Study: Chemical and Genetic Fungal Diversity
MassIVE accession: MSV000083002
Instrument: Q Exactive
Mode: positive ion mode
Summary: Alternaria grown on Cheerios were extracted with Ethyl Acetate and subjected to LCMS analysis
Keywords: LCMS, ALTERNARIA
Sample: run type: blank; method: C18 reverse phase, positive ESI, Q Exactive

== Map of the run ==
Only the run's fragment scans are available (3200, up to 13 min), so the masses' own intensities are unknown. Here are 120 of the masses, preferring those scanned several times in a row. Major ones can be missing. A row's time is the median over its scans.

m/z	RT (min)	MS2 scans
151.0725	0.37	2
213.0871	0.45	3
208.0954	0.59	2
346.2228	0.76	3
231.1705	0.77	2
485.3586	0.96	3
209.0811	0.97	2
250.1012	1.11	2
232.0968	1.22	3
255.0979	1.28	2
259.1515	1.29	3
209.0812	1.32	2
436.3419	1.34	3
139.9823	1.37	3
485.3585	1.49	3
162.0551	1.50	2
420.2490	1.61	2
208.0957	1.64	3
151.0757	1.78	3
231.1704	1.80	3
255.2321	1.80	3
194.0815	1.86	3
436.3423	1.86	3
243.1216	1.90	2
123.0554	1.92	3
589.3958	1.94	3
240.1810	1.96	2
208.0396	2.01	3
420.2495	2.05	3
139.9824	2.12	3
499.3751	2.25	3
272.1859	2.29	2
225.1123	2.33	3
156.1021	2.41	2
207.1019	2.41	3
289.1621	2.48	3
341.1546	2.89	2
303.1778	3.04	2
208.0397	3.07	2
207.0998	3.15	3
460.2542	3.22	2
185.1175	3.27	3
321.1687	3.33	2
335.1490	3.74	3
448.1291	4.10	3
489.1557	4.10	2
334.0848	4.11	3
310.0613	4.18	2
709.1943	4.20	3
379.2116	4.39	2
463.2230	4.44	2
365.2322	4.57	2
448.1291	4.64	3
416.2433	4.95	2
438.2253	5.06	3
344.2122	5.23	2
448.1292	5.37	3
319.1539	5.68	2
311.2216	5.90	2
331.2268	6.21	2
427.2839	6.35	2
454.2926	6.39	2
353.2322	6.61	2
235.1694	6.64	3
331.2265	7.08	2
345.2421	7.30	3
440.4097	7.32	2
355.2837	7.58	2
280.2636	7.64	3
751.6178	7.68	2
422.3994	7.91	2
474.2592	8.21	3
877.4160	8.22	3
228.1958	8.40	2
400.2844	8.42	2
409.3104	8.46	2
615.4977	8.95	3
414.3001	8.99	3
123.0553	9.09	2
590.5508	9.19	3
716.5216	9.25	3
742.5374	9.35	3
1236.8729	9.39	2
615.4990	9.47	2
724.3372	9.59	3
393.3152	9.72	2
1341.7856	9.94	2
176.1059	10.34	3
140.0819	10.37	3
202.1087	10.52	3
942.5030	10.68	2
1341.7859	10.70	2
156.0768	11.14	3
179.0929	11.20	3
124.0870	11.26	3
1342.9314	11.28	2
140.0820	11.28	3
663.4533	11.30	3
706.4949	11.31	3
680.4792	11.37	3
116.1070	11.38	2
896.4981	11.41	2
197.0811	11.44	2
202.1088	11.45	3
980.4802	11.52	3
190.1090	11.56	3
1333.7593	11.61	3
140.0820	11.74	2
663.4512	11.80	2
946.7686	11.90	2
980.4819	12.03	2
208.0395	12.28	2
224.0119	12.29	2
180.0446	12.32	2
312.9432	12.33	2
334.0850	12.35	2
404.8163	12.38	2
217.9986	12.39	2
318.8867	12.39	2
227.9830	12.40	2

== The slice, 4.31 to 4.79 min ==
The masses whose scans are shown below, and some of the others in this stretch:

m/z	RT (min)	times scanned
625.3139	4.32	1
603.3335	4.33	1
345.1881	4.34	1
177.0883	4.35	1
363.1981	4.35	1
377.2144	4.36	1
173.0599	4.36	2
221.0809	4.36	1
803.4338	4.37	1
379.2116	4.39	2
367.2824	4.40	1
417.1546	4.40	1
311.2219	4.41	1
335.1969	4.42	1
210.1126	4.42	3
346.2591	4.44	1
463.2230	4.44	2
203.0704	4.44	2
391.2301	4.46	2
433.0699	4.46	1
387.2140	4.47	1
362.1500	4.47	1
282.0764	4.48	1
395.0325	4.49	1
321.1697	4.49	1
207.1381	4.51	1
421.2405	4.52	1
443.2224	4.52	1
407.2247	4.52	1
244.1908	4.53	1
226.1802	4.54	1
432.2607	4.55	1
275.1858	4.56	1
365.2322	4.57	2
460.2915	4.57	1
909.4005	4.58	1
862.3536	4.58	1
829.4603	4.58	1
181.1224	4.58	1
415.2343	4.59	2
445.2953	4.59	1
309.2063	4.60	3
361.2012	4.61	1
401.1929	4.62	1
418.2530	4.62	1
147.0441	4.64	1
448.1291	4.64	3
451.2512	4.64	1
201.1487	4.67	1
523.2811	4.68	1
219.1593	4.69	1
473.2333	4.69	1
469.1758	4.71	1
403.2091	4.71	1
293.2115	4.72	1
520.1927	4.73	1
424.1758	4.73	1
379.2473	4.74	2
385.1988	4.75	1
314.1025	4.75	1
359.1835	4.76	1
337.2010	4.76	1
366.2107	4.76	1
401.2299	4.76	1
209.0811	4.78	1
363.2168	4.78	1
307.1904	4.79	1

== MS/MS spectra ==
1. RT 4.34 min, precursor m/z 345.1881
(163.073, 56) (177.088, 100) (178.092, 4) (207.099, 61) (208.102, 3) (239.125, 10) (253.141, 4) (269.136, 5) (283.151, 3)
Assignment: Ion formula C13H25N6O5+; adduct and structure open. This ion alone may not settle the call. (p = 0.91).
Peaks: m/z 163.073 C6H7N6+ | m/z 177.088 C7H9N6+ | m/z 239.125 C9H15N6O2+ loss of C4H10O3 | m/z 269.136 C10H17N6O3+ loss of C3H8O2

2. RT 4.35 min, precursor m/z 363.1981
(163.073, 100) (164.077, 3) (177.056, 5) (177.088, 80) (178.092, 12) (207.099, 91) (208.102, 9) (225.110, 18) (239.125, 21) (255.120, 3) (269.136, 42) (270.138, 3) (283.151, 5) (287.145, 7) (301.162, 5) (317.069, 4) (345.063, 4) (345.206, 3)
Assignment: C13H27N6O6+; most likely C13H26N6O6 as [M+H]+. No structure assigned. (p = 0.93). Likely class: Organonitrogen compounds.
Structure candidates for C13H26N6O6 [M+H]+, most likely first: 46% COCN(CO)c1nc(N(CO)COC)nc(N(COC)COC)n1 | 23% COCN(COC)c1nc(N(CO)CO)nc(N(COC)COC)n1 | 31% other
Peaks: m/z 163.073 C6H7N6+ | m/z 177.088 C7H9N6+ | m/z 269.136 C10H17N6O3+ | m/z 283.151 C11H19N6O3+ | m/z 301.162 C11H21N6O4+ loss of C2H6O2

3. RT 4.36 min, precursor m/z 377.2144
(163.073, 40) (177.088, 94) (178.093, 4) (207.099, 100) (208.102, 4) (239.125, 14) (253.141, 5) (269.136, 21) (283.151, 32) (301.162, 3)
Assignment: [M+H]+ of C14H28N6O6; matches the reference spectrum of COCN(CO)c1nc(N(COC)COC)nc(N(COC)COC)n1.
Peaks: m/z 163.073 C6H7N6+ | m/z 177.088 C7H9N6+ | m/z 207.099 C8H11N6O+ | m/z 283.151 C11H19N6O3+ | m/z 301.162 C11H21N6O4+ loss of C3H8O2

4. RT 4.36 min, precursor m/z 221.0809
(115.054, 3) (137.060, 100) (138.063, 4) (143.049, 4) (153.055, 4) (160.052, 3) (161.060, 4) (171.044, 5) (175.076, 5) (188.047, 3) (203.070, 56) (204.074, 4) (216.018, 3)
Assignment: Likely Feruperic acid, COc1cc(C=CC=CC(=O)O)ccc1O or a close isomer (C12H12O4, [M+H]+). (p = 0.71).
Structure candidates for C12H12O4 [M+H]+, most likely first: 43% Feruperic acid, COc1cc(C=CC=CC(=O)O)ccc1O | 57% other
Peaks: m/z 137.060 C8H9O2+ loss of C4H4O2 | m/z 143.049 C10H7O+ loss of C2H6O3 | m/z 171.044 C11H7O2+ | m/z 175.076 C11H11O2+ loss of CH2O2 | m/z 203.070 C12H11O3+ loss of H2O

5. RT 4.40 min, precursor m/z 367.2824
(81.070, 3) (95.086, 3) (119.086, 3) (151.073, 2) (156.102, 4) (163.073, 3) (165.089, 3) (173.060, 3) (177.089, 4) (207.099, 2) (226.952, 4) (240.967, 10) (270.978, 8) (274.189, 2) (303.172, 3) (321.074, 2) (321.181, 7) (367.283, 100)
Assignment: Small ions: 156.102 C8H14NO2+, 119.086 C9H11+, 95.086 C7H11+, 81.070 C6H9+. No confident formula. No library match.

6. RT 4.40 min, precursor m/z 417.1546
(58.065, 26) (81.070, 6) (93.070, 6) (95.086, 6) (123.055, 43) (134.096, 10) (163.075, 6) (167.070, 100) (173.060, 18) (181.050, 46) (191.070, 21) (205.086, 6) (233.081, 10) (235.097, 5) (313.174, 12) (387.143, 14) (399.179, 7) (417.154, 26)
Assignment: Tentative composition C22H25O8+. (p = 0.59).
Structure candidates for C22H24O8 [M+H]+, most likely first: 10% COc1cc(C2OCC3C(c4cc(OC)c(O)c(OC)c4)OCC23)cc(C=O)c1O | 5% COc1cc(C2OCC3C(c4cc(OC)c5c(c4)OCO5)OCC23)cc(OC)c1O | 85% other
Peaks: m/z 81.070 C6H9+ | m/z 93.070 C7H9+ | m/z 95.086 C7H11+ | m/z 163.075 C10H11O2+ | m/z 167.070 C9H11O3+ | m/z 173.060 C11H9O2+ | m/z 181.050 C9H9O4+ | m/z 191.070 C11H11O3+ | m/z 205.086 C12H13O3+ | m/z 233.081 C13H13O4+ loss of C9H12O4 | m/z 235.097 C13H15O4+ loss of C9H10O4 | m/z 387.143 C21H23O7+ loss of CH2O | m/z 417.154 C22H25O8+ precursor

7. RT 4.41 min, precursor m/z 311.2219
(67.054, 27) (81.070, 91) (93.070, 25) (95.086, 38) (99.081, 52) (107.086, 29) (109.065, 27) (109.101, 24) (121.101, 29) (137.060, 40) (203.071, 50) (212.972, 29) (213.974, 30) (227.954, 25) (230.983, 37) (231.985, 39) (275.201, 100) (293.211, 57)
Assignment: Formula only (level 4): ion C18H31O4+; adduct uncertain.
Peaks: m/z 67.054 C5H7+ | m/z 81.070 C6H9+ | m/z 93.070 C7H9+ | m/z 95.086 C7H11+ | m/z 99.081 C6H11O+ | m/z 107.086 C8H11+ | m/z 109.065 C7H9O+ | m/z 109.101 C8H13+ | m/z 121.101 C9H13+ loss of C9H18O4 | m/z 137.060 C8H9O2+ loss of C10H22O2 | m/z 275.201 C18H27O2+ loss of 2 H2O | m/z 293.211 C18H29O3+ loss of H2O

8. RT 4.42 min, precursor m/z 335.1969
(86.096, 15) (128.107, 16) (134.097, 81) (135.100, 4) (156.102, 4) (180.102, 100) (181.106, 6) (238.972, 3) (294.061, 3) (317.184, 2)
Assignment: C18H27N2O4+; most likely C18H26N2O4 as [M+H]+. No structure assigned. (p = 1.00). Likely class: Carboxylic acids and derivatives.
Structure candidates for C18H26N2O4 [M+H]+, most likely first: 24% Simplicilliumtide H, CCC(C)C(NC(C)=O)C(=O)N(C)C(Cc1ccccc1)C(=O)O | 6% CC(=O)NC(CC(C)C)C(=O)N(C)C(Cc1ccccc1)C(=O)O (in silico) | 70% other
Peaks: m/z 86.096 C5H12N+ | m/z 128.107 C7H14NO+ | m/z 134.097 C9H12N+ | m/z 180.102 C10H14NO2+ loss of C8H13NO2

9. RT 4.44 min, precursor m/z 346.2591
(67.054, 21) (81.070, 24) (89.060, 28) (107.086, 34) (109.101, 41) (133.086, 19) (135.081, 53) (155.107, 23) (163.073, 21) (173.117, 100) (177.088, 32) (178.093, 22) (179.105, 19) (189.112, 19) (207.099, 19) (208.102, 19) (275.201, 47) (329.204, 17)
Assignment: C18H36NO5+; most likely C18H32O5 as [M+NH4]+. No structure assigned. (p = 0.98). Likely class: Fatty Acyls.
Peaks: m/z 67.054 C5H7+ | m/z 81.070 C6H9+ | m/z 107.086 C8H11+ | m/z 109.101 C8H13+ | m/z 135.081 C9H11O+ | m/z 155.107 C9H15O2+ loss of C9H21NO3 | m/z 173.117 C9H17O3+ loss of C9H19NO2 | m/z 189.112 C9H17O4+ loss of C9H19NO | m/z 275.201 C18H27O2+

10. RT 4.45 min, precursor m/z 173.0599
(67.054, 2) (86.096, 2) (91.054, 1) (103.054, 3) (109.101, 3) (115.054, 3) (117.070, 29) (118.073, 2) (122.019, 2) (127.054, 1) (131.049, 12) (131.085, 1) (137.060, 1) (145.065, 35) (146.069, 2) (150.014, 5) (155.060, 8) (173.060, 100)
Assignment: Ion formula C11H9O2+; adduct and structure open. (p = 1.00).
Peaks: m/z 103.054 C8H7+ loss of C3H2O2 | m/z 115.054 C9H7+ loss of C2H2O2 | m/z 117.070 C9H9+ loss of C2O2 | m/z 131.049 C9H7O+ loss of C2H2O | m/z 145.065 C10H9O+ loss of CO | m/z 173.060 C11H9O2+ precursor

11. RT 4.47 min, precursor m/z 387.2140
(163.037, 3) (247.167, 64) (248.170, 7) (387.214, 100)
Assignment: C21H32NaO5+; most likely C21H32O5 as [M+Na]+. No structure assigned. (p = 0.98).
Structure candidates for C21H32O5 [M+Na]+, most likely first: 22% Talarolutin B, CC1CC(=O)C2=C(O1)OC1(C)CCC3C(C)(C)C(O)CC(O)C3(C)C1C2 | 11% Tricycloalternarene 6a, CC(CCC(O)C(C)(C)O)C1=CCC2(C)OC3=C(CC12)C(=O)CCC3O | 11% Tricycloalternarene E, CC(CO)CCCC(C)C1=CCC2(C)OC3=C(CC12O)C(=O)C(O)CC3 | 8% Tricycloalternarene 6b, CC(CCC(O)C(C)(C)O)C1=CCC2(C)OC3=C(CC12)C(=O)C(O)CC3 | 48% other
Peaks: m/z 163.037 C7H8NaO3+ | m/z 247.167 C14H24NaO2+ loss of C7H8O3 | m/z 387.214 C21H32NaO5+ precursor

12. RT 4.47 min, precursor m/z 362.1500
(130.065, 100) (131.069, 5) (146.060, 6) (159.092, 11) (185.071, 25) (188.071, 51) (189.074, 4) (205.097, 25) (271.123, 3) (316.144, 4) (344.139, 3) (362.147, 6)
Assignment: Putatively Indole-3-acetyl-L-tryptophan (C21H19N3O3, [M+H]+): O=C(Cc1c[nH]c2ccccc12)NC(Cc1c[nH]c2ccccc12)C(=O)O. Compound class: Carboxylic acids and derivatives.
Peaks: m/z 130.065 C9H8N+ indolylmethyl (quinolinium) | m/z 146.060 C9H8NO+ | m/z 159.092 C10H11N2+ tryptophan immonium | m/z 185.071 C11H9N2O+ loss of C10H11NO2 | m/z 188.071 C11H10NO2+ loss of C10H10N2O | m/z 205.097 C11H13N2O2+ loss of C10H7NO | m/z 271.123 C19H15N2+ loss of C2H5NO3 | m/z 316.144 C20H18N3O+ loss of CH2O2 | m/z 344.139 C21H18N3O2+ loss of H2O | m/z 362.147 C21H20N3O3+ precursor

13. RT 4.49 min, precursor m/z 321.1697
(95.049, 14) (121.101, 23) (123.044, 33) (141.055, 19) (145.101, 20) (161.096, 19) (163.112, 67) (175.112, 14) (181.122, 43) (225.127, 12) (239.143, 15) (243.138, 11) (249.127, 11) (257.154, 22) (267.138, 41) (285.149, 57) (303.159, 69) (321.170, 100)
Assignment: C18H25O5+; most likely C18H24O5 as [M+H]+. No structure assigned. (p = 0.97).
Structure candidates for C18H24O5 [M+H]+, most likely first: 4% CC12CCC3C(CCC4(O)C(O)C(=O)C=CC34O)C1CCC2=O | 3% Tricycloalternarene L, CC(CCC(=O)O)C1=CCC2(C)OC3=C(CC12)C(=O)CCC3O | 3% Tricycloalternarene a, CC(CCC(=O)O)C1=CCC2(C)OC3=C(CC12)C(=O)C(O)CC3 | 90% other
Peaks: m/z 95.049 C6H7O+ | m/z 121.101 C9H13+ | m/z 123.044 C7H7O2+ loss of C11H18O3 | m/z 141.055 C7H9O3+ loss of C11H16O2 | m/z 145.101 C11H13+ loss of C7H12O5 | m/z 161.096 C11H13O+ loss of C7H12O4 | m/z 163.112 C11H15O+ loss of C7H10O4 | m/z 175.112 C12H15O+ loss of C6H10O4 | m/z 181.122 C11H17O2+ loss of C7H8O3 | m/z 225.127 C16H17O+ | m/z 239.143 C17H19O+ | m/z 243.138 C16H19O2+ loss of C2H6O3 | m/z 249.127 C18H17O+ | m/z 257.154 C17H21O2+ loss of CH2O2 + H2O | m/z 267.138 C18H19O2+ loss of 3 H2O | m/z 285.149 C18H21O3+ loss of 2 H2O | m/z 303.159 C18H23O4+ loss of H2O | m/z 321.170 C18H25O5+ precursor

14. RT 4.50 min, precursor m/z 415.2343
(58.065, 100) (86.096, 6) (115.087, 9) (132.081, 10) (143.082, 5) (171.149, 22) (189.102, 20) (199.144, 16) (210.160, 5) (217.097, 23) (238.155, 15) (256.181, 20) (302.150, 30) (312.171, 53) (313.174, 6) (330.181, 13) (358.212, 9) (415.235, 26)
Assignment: [M+H]+, C22H30N4O4, CC(C)CC1NC(=O)C(C)N(C)C(=O)CNC(=O)C(=Cc2ccccc2)N(C)C1=O, Tentoxin [level 2] Stereochemistry is not determined. Class: Organic acids and derivatives > Carboxylic acids and derivatives.
Peaks: m/z 58.065 C3H8N+ | m/z 86.096 C5H12N+ | m/z 115.087 C5H11N2O+ | m/z 132.081 C9H10N+ | m/z 143.082 C6H11N2O2+ | m/z 171.149 C9H19N2O+ | m/z 189.102 C11H13N2O+ | m/z 199.144 C10H19N2O2+ | m/z 210.160 C11H20N3O+ | m/z 217.097 C12H13N2O2+ loss of C10H18N2O2 | m/z 238.155 C12H20N3O2+ loss of C10H11NO2 | m/z 256.181 C16H22N3+ loss of C6H9NO4 | m/z 302.150 C16H20N3O3+ loss of C6H11NO | m/z 312.171 C18H22N3O2+ loss of C4H9NO2 | m/z 330.181 C18H24N3O3+ loss of C4H7NO | m/z 358.212 C20H28N3O3+ loss of C2H3NO | m/z 415.235 C22H31N4O4+ precursor

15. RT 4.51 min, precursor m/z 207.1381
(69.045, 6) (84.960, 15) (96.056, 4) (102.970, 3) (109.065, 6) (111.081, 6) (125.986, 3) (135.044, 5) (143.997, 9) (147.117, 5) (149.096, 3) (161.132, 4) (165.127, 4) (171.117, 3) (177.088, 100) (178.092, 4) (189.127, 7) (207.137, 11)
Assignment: Ion formula C13H19O2+; adduct and structure open. Much of the strong signal is not assigned to this ion.

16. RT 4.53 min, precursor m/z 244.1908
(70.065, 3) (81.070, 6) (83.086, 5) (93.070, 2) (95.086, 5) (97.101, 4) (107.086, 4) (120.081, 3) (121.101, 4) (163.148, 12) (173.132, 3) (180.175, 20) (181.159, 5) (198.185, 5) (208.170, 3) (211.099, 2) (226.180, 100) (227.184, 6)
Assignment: C13H26NO3+; most likely C13H25NO3 as [M+H]+. No structure assigned. (p = 0.98). Likely class: Fatty Acyls.
Structure candidates for C13H25NO3 [M+H]+, most likely first: 21% 13-amino-13-oxotridecanoic acid, NC(=O)CCCCCCCCCCCC(=O)O (in silico) | 79% other
Peaks: m/z 81.070 C6H9+ loss of C7H17NO3 | m/z 83.086 C6H11+ loss of C7H15NO3 | m/z 95.086 C7H11+ loss of C6H15NO3 | m/z 107.086 C8H11+ | m/z 121.101 C9H13+ | m/z 163.148 C12H19+ | m/z 180.175 C12H22N+ loss of CH2O2 + H2O | m/z 181.159 C12H21O+ loss of CH5NO2 | m/z 198.185 C12H24NO+ loss of CH2O2 | m/z 226.180 C13H24NO2+ loss of H2O

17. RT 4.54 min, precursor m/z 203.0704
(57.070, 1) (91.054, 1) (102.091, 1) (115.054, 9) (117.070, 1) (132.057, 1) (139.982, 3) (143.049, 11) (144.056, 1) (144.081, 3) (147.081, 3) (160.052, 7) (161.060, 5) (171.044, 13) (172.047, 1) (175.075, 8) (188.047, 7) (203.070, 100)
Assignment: Appears at about the same time as scan 4, and the two masses fit one molecule, C12H12O4, as [M+H]+ there and [M+H-H2O]+ here. The ion is then C12H11O3+.
Peaks: m/z 91.054 C7H7+ loss of C5H4O3 | m/z 115.054 C9H7+ loss of C3H4O3 | m/z 117.070 C9H9+ loss of C3H2O3 | m/z 143.049 C10H7O+ loss of C2H4O2 | m/z 147.081 C10H11O+ loss of C2O2 | m/z 160.052 C10H8O2+• | m/z 161.060 C10H9O2+ loss of C2H2O | m/z 171.044 C11H7O2+ loss of CH4O | m/z 175.075 C11H11O2+ loss of CO | m/z 188.047 C11H8O3+• | m/z 203.070 C12H11O3+ precursor

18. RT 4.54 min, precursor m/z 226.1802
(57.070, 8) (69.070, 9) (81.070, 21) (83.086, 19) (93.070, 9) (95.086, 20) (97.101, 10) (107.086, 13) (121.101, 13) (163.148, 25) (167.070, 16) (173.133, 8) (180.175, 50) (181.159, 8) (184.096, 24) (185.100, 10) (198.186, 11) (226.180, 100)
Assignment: Appears at about the same time as scan 16, and the two masses fit one molecule, C13H25NO3, as [M+H]+ there and [M+H-H2O]+ here. The ion is then C13H24NO2+.
Peaks: m/z 57.070 C4H9+ loss of C9H15NO2 | m/z 69.070 C5H9+ loss of C8H15NO2 | m/z 81.070 C6H9+ loss of C7H15NO2 | m/z 83.086 C6H11+ loss of C7H13NO2 | m/z 93.070 C7H9+ loss of C6H15NO2 | m/z 95.086 C7H11+ loss of C6H13NO2 | m/z 97.101 C7H13+ loss of C6H11NO2 | m/z 107.086 C8H11+ loss of C5H13NO2 | m/z 121.101 C9H13+ loss of C4H11NO2 | m/z 163.148 C12H19+ loss of CH5NO2 | m/z 173.133 C13H17+ loss of 2 H2O + NH3 | m/z 180.175 C12H22N+ loss of CH2O2 | m/z 181.159 C12H21O+ loss of CH3NO | m/z 198.186 C12H24NO+ loss of CO | m/z 226.180 C13H24NO2+ precursor

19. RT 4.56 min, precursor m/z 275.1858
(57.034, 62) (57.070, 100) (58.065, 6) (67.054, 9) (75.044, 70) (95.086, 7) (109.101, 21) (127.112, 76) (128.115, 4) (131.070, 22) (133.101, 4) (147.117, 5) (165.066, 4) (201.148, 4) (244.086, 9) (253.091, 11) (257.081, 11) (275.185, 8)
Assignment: Ion formula C14H27O5+; adduct and structure open. (p = 1.00). Likely class: Glycerolipids.
Peaks: m/z 57.034 C3H5O+ | m/z 57.070 C4H9+ | m/z 67.054 C5H7+ | m/z 75.044 C3H7O2+ | m/z 95.086 C7H11+ loss of C7H16O5 | m/z 109.101 C8H13+ loss of C6H14O5 | m/z 127.112 C8H15O+ loss of C6H12O4 | m/z 131.070 C6H11O3+ loss of C8H16O2 | m/z 147.117 C11H15+ | m/z 275.185 C14H27O5+ precursor

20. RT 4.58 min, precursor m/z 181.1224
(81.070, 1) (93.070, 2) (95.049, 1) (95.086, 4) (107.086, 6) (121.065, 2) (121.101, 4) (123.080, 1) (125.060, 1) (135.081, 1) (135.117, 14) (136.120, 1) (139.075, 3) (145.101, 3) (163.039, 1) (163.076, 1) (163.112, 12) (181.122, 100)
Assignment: Putatively Dihydroactinidiolide (C11H16O2, [M+H]+): CC1(C)CCCC2(C)OC(=O)C=C12. Class: Organoheterocyclic compounds > Benzofurans.
Peaks: m/z 81.070 C6H9+ loss of C5H8O2 | m/z 93.070 C7H9+ loss of C4H8O2 | m/z 95.086 C7H11+ loss of C4H6O2 | m/z 107.086 C8H11+ loss of C3H6O2 | m/z 121.065 C8H9O+ loss of C3H8O | m/z 121.101 C9H13+ loss of C2H4O2 | m/z 123.080 C8H11O+ loss of C3H6O | m/z 125.060 C7H9O2+ loss of C4H8 | m/z 135.117 C10H15+ loss of CH2O2 | m/z 139.075 C8H11O2+ loss of C3H6 | m/z 145.101 C11H13+ loss of 2 H2O | m/z 163.112 C11H15O+ loss of H2O | m/z 181.122 C11H17O2+ precursor

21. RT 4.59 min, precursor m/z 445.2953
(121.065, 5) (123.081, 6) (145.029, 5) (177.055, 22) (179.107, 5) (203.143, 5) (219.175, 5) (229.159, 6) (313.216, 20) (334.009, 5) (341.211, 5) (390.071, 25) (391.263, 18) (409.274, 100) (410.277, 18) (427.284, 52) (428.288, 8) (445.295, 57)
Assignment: Ion formula C27H41O5+; adduct and structure open. (p = 1.00).
Peaks: m/z 121.065 C8H9O+ | m/z 123.081 C8H11O+ | m/z 145.029 C9H5O2+ | m/z 177.055 C10H9O3+ | m/z 179.107 C11H15O2+ | m/z 203.143 C14H19O+ | m/z 219.175 C15H23O+ | m/z 229.159 C16H21O+ | m/z 313.216 C21H29O2+ loss of C6H12O3 | m/z 341.211 C22H29O3+ loss of C5H12O2 | m/z 391.263 C27H35O2+ loss of 3 H2O | m/z 409.274 C27H37O3+ loss of 2 H2O | m/z 427.284 C27H39O4+ loss of H2O | m/z 445.295 C27H41O5+ precursor

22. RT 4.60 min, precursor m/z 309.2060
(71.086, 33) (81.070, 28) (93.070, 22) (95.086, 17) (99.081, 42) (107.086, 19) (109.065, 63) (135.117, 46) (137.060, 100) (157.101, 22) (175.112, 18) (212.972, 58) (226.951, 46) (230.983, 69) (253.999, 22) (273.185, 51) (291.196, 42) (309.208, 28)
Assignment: Tentative composition C18H29O4+. (p = 0.81).
Peaks: m/z 71.086 C5H11+ | m/z 81.070 C6H9+ | m/z 93.070 C7H9+ | m/z 95.086 C7H11+ | m/z 99.081 C6H11O+ | m/z 107.086 C8H11+ | m/z 109.065 C7H9O+ | m/z 135.117 C10H15+ loss of C8H14O4 | m/z 137.060 C8H9O2+ loss of C10H20O2 | m/z 157.101 C12H13+ | m/z 175.112 C12H15O+ loss of C6H14O3 | m/z 273.185 C18H25O2+ loss of 2 H2O | m/z 291.196 C18H27O3+ loss of H2O | m/z 309.208 C18H29O4+ precursor

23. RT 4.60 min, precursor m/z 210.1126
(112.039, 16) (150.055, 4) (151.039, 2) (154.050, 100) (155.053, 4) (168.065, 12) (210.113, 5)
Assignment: Ion formula C11H16NO3+; adduct and structure open. (p = 1.00).
Peaks: m/z 112.039 C5H6NO2+ loss of C6H10O | m/z 154.050 C7H8NO3+ loss of C4H8 | m/z 168.065 C8H10NO3+ loss of C3H6 | m/z 210.113 C11H16NO3+ precursor

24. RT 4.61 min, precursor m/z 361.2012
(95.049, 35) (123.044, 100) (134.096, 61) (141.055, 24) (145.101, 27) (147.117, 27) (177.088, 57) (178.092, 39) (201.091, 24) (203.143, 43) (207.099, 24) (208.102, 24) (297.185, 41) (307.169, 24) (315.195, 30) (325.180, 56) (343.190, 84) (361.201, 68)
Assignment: Ion formula C21H29O5+; adduct and structure open. (p = 0.99).
Peaks: m/z 95.049 C6H7O+ | m/z 123.044 C7H7O2+ | m/z 141.055 C7H9O3+ | m/z 145.101 C11H13+ | m/z 147.117 C11H15+ | m/z 201.091 C13H13O2+ loss of C8H16O3 | m/z 203.143 C14H19O+ loss of C7H10O4 | m/z 297.185 C20H25O2+ loss of CH2O2 + H2O | m/z 307.169 C21H23O2+ loss of 3 H2O | m/z 315.195 C20H27O3+ loss of CH2O2 | m/z 325.180 C21H25O3+ loss of 2 H2O | m/z 343.190 C21H27O4+ loss of H2O | m/z 361.201 C21H29O5+ precursor

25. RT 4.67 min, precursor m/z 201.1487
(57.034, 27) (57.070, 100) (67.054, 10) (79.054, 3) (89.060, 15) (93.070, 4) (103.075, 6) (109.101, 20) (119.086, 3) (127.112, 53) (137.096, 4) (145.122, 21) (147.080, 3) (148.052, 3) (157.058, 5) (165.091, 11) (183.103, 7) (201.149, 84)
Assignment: Ion formula C11H21O3+; adduct and structure open. (p = 1.00).
Peaks: m/z 57.034 C3H5O+ loss of C8H16O2 | m/z 57.070 C4H9+ loss of C7H12O3 | m/z 67.054 C5H7+ loss of C6H14O3 | m/z 103.075 C5H11O2+ loss of C6H10O | m/z 109.101 C8H13+ loss of C3H8O3 | m/z 127.112 C8H15O+ loss of C3H6O2 | m/z 145.122 C8H17O2+ loss of C3H4O | m/z 201.149 C11H21O3+ precursor

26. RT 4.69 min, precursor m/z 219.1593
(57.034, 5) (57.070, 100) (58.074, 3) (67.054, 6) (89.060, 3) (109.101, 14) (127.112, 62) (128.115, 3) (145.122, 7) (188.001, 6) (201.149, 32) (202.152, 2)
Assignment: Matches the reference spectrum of MG 8:0: C11H22O4, ion [M+H]+. (monoacylglycerol).
Peaks: m/z 57.034 C3H5O+ loss of C8H18O3 | m/z 57.070 C4H9+ loss of C7H14O4 | m/z 67.054 C5H7+ | m/z 89.060 C4H9O2+ loss of C7H14O2 | m/z 109.101 C8H13+ | m/z 127.112 C8H15O+ loss of C3H8O3 | m/z 145.122 C8H17O2+ loss of C3H6O2 | m/z 201.149 C11H21O3+ loss of H2O

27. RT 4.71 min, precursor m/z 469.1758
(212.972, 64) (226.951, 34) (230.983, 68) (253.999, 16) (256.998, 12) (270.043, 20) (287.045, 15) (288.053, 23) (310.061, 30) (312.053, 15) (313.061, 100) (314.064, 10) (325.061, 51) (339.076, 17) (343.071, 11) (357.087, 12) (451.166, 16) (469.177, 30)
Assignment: Neutral losses: H2O to 451.166. Candidate ion formulas, none certain: C20H29N4O7S+ 0.09. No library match.

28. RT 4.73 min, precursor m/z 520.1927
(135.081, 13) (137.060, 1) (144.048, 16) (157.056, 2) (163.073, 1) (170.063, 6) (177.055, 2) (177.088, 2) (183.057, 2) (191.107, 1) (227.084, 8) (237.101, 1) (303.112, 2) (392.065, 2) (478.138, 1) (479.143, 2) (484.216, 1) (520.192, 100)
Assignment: Small ions: 135.081 C9H11O+. No confident formula. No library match.

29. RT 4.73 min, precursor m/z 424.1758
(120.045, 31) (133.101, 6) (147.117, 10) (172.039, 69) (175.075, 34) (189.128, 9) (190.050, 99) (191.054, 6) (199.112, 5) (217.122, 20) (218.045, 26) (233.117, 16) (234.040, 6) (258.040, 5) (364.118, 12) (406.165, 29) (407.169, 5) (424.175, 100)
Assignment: C24H26NO6+; most likely C24H25NO6 as [M+H]+. No structure assigned. (p = 0.89).
Peaks: m/z 120.045 C7H6NO+ | m/z 133.101 C10H13+ | m/z 147.117 C11H15+ | m/z 172.039 C10H6NO2+ | m/z 175.075 C11H11O2+ | m/z 189.128 C13H17O+ | m/z 190.050 C10H8NO3+ | m/z 199.112 C14H15O+ | m/z 217.122 C14H17O2+ | m/z 218.045 C11H8NO4+ | m/z 233.117 C14H17O3+ loss of C10H9NO3 | m/z 234.040 C11H8NO5+ loss of C13H18O | m/z 258.040 C13H8NO5+ loss of C11H18O | m/z 364.118 C21H18NO5+ loss of C3H8O | m/z 406.165 C24H24NO5+ loss of H2O | m/z 424.175 C24H26NO6+ precursor

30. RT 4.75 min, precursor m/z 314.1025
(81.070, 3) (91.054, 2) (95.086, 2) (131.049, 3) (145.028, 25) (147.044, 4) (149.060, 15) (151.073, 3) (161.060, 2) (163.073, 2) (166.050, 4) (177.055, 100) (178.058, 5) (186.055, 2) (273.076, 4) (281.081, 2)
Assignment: Ion formula C17H16NO5+; adduct and structure open. (p = 0.94). Likely class: Cinnamic acids and derivatives.
Peaks: m/z 145.028 C9H5O2+ loss of C8H11NO3 | m/z 147.044 C9H7O2+ loss of C8H9NO3 | m/z 149.060 C9H9O2+ loss of C8H7NO3 | m/z 177.055 C10H9O3+ loss of C7H7NO2 | m/z 273.076 C15H13O5+ loss of C2H3N

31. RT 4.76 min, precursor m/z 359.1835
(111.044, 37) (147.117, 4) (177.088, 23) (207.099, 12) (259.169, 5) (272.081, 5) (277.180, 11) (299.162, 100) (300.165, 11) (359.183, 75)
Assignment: C19H28NaO5+; most likely C19H28O5 as [M+Na]+. No structure assigned. (p = 0.96).
Structure candidates for C19H28O5 [M+Na]+, most likely first: 18% C=C(C)C1CCC(C)C(=O)C1C(CCC=CC(=O)OC)OC(C)=O | 82% other
Peaks: m/z 111.044 C6H7O2+ | m/z 147.117 C11H15+ | m/z 177.088 C9H14NaO2+ loss of C10H14O3 | m/z 207.099 C10H16NaO3+ loss of C9H12O2 | m/z 259.169 C17H23O2+ loss of C2H5NaO3 | m/z 277.180 C17H25O3+ loss of C2H3NaO2 | m/z 299.162 C17H24NaO3+ loss of C2H4O2 | m/z 359.183 C19H28NaO5+ precursor

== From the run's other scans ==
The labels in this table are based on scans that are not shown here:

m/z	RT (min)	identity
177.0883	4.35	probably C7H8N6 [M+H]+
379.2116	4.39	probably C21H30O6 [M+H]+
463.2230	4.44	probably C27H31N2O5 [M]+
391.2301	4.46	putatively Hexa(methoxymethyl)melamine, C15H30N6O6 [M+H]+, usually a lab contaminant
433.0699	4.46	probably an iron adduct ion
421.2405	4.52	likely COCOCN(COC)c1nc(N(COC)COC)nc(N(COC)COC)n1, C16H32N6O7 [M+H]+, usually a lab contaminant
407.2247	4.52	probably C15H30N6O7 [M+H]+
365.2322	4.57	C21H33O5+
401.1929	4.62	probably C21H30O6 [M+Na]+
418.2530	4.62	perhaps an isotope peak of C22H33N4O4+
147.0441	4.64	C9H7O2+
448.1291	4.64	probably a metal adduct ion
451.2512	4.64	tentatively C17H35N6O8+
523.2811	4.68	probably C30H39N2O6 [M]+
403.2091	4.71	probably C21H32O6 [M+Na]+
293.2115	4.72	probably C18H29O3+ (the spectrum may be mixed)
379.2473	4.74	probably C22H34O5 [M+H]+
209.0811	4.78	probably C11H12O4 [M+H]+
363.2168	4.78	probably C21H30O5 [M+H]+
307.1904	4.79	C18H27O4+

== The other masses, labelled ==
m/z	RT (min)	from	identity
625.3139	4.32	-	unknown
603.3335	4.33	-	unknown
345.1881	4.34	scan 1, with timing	probably [M+H-H2O]+ of the molecule that gives 363.1981 (C13H26N6O6)
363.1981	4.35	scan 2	probably C13H26N6O6 [M+H]+
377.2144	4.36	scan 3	putatively COCN(CO)c1nc(N(COC)COC)nc(N(COC)COC)n1, C14H28N6O6 [M+H]+, usually a lab contaminant
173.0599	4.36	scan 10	C11H9O2+
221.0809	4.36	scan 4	likely Feruperic acid or an isomer, C12H12O4 [M+H]+
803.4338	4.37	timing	probably [2M+Na]+ of the molecule that gives 391.2301 (putatively Hexa(methoxymethyl)melamine), usually a lab contaminant
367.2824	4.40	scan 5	unknown
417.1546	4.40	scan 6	tentatively C22H25O8+
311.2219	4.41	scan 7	C18H31O4+
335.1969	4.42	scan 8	probably C18H26N2O4 [M+H]+
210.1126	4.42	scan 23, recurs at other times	C11H16NO3+ (perhaps background, or a peak's tail)
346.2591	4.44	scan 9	probably C18H32O5 [M+NH4]+
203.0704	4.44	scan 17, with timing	probably [M+H-H2O]+ of the molecule that gives 221.0809 (likely Feruperic acid or an isomer)
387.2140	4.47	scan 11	probably C21H32O5 [M+Na]+
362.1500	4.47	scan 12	putatively Indole-3-acetyl-L-tryptophan, C21H19N3O3 [M+H]+
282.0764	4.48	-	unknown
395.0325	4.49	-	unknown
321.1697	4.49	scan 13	probably C18H24O5 [M+H]+
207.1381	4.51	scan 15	probably C13H19O2+ (the spectrum may be mixed)
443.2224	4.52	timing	probably [M+Na]+ of the molecule that gives 421.2405 (likely COCOCN(COC)c1nc(N(COC)COC)nc(N(COC)COC)n1), usually a lab contaminant
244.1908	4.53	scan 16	probably C13H25NO3 [M+H]+
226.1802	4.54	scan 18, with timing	probably [M+H-H2O]+ of the molecule that gives 244.1908 (C13H25NO3)
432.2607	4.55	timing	probably [M+NH4]+ of the molecule that gives 415.2343 (putatively Tentoxin or an isomer)
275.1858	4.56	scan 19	C14H27O5+
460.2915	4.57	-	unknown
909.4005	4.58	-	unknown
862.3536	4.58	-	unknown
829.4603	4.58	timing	probably [2M+H]+ of the molecule that gives 415.2343 (putatively Tentoxin or an isomer)
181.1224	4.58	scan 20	putatively Dihydroactinidiolide, C11H16O2 [M+H]+
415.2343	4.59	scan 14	putatively Tentoxin or an isomer, C22H30N4O4 [M+H]+
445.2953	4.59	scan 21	C27H41O5+
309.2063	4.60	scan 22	tentatively C18H29O4+
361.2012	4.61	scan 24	C21H29O5+
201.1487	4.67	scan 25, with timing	probably [M+H-H2O]+ of the molecule that gives 219.1593 (putatively MG 8:0)
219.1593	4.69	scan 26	putatively MG 8:0, C11H22O4 [M+H]+
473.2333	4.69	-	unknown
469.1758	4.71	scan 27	unknown
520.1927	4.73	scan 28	unknown
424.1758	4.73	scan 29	probably C24H25NO6 [M+H]+
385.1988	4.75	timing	probably [M+Na]+ of the molecule that gives 363.2168 (C21H30O5)
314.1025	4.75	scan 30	C17H16NO5+
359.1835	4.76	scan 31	probably C19H28O5 [M+Na]+
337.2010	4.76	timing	probably [M+H]+ of the molecule that gives 359.1835 (C19H28O5)
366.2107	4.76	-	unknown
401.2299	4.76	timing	probably [M+Na]+ of the molecule that gives 379.2473 (C22H34O5)

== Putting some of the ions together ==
- At 4.35 min, 2 masses probably come from one molecule, C13H26N6O6: 363.1981 [M+H]+ and 345.1881 [M+H-H2O]+.
- At 4.36 min, 2 masses probably come from one molecule, likely Feruperic acid or an isomer (C12H12O4): 221.0809 [M+H]+ and 203.0704 [M+H-H2O]+.
- At 4.46 min, 2 masses probably come from one molecule, putatively Hexa(methoxymethyl)melamine (C15H30N6O6), usually a lab contaminant: 391.2301 [M+H]+ and 803.4338 [2M+Na]+.
- At 4.52 min, 2 masses probably come from one molecule, likely COCOCN(COC)c1nc(N(COC)COC)nc(N(COC)COC)n1 (C16H32N6O7), usually a lab contaminant: 421.2405 [M+H]+ and 443.2224 [M+Na]+.
- At 4.53 min, 2 masses probably come from one molecule, C13H25NO3: 244.1908 [M+H]+ and 226.1802 [M+H-H2O]+.
- At 4.59 min, 3 masses probably come from one molecule, putatively Tentoxin or an isomer (C22H30N4O4): 415.2343 [M+H]+, 432.2607 [M+NH4]+ and 829.4603 [2M+H]+.
- At 4.69 min, 2 masses probably come from one molecule, putatively MG 8:0 (C11H22O4): 219.1593 [M+H]+ and 201.1487 [M+H-H2O]+.
- At 4.74 min, 2 masses probably come from one molecule, C22H34O5: 379.2473 [M+H]+ and 401.2299 [M+Na]+.
- At 4.76 min, 2 masses probably come from one molecule, C19H28O5: 359.1835 [M+Na]+ and 337.2010 [M+H]+.
- At 4.78 min, 2 masses probably come from one molecule, C21H30O5: 363.2168 [M+H]+ and 385.1988 [M+Na]+.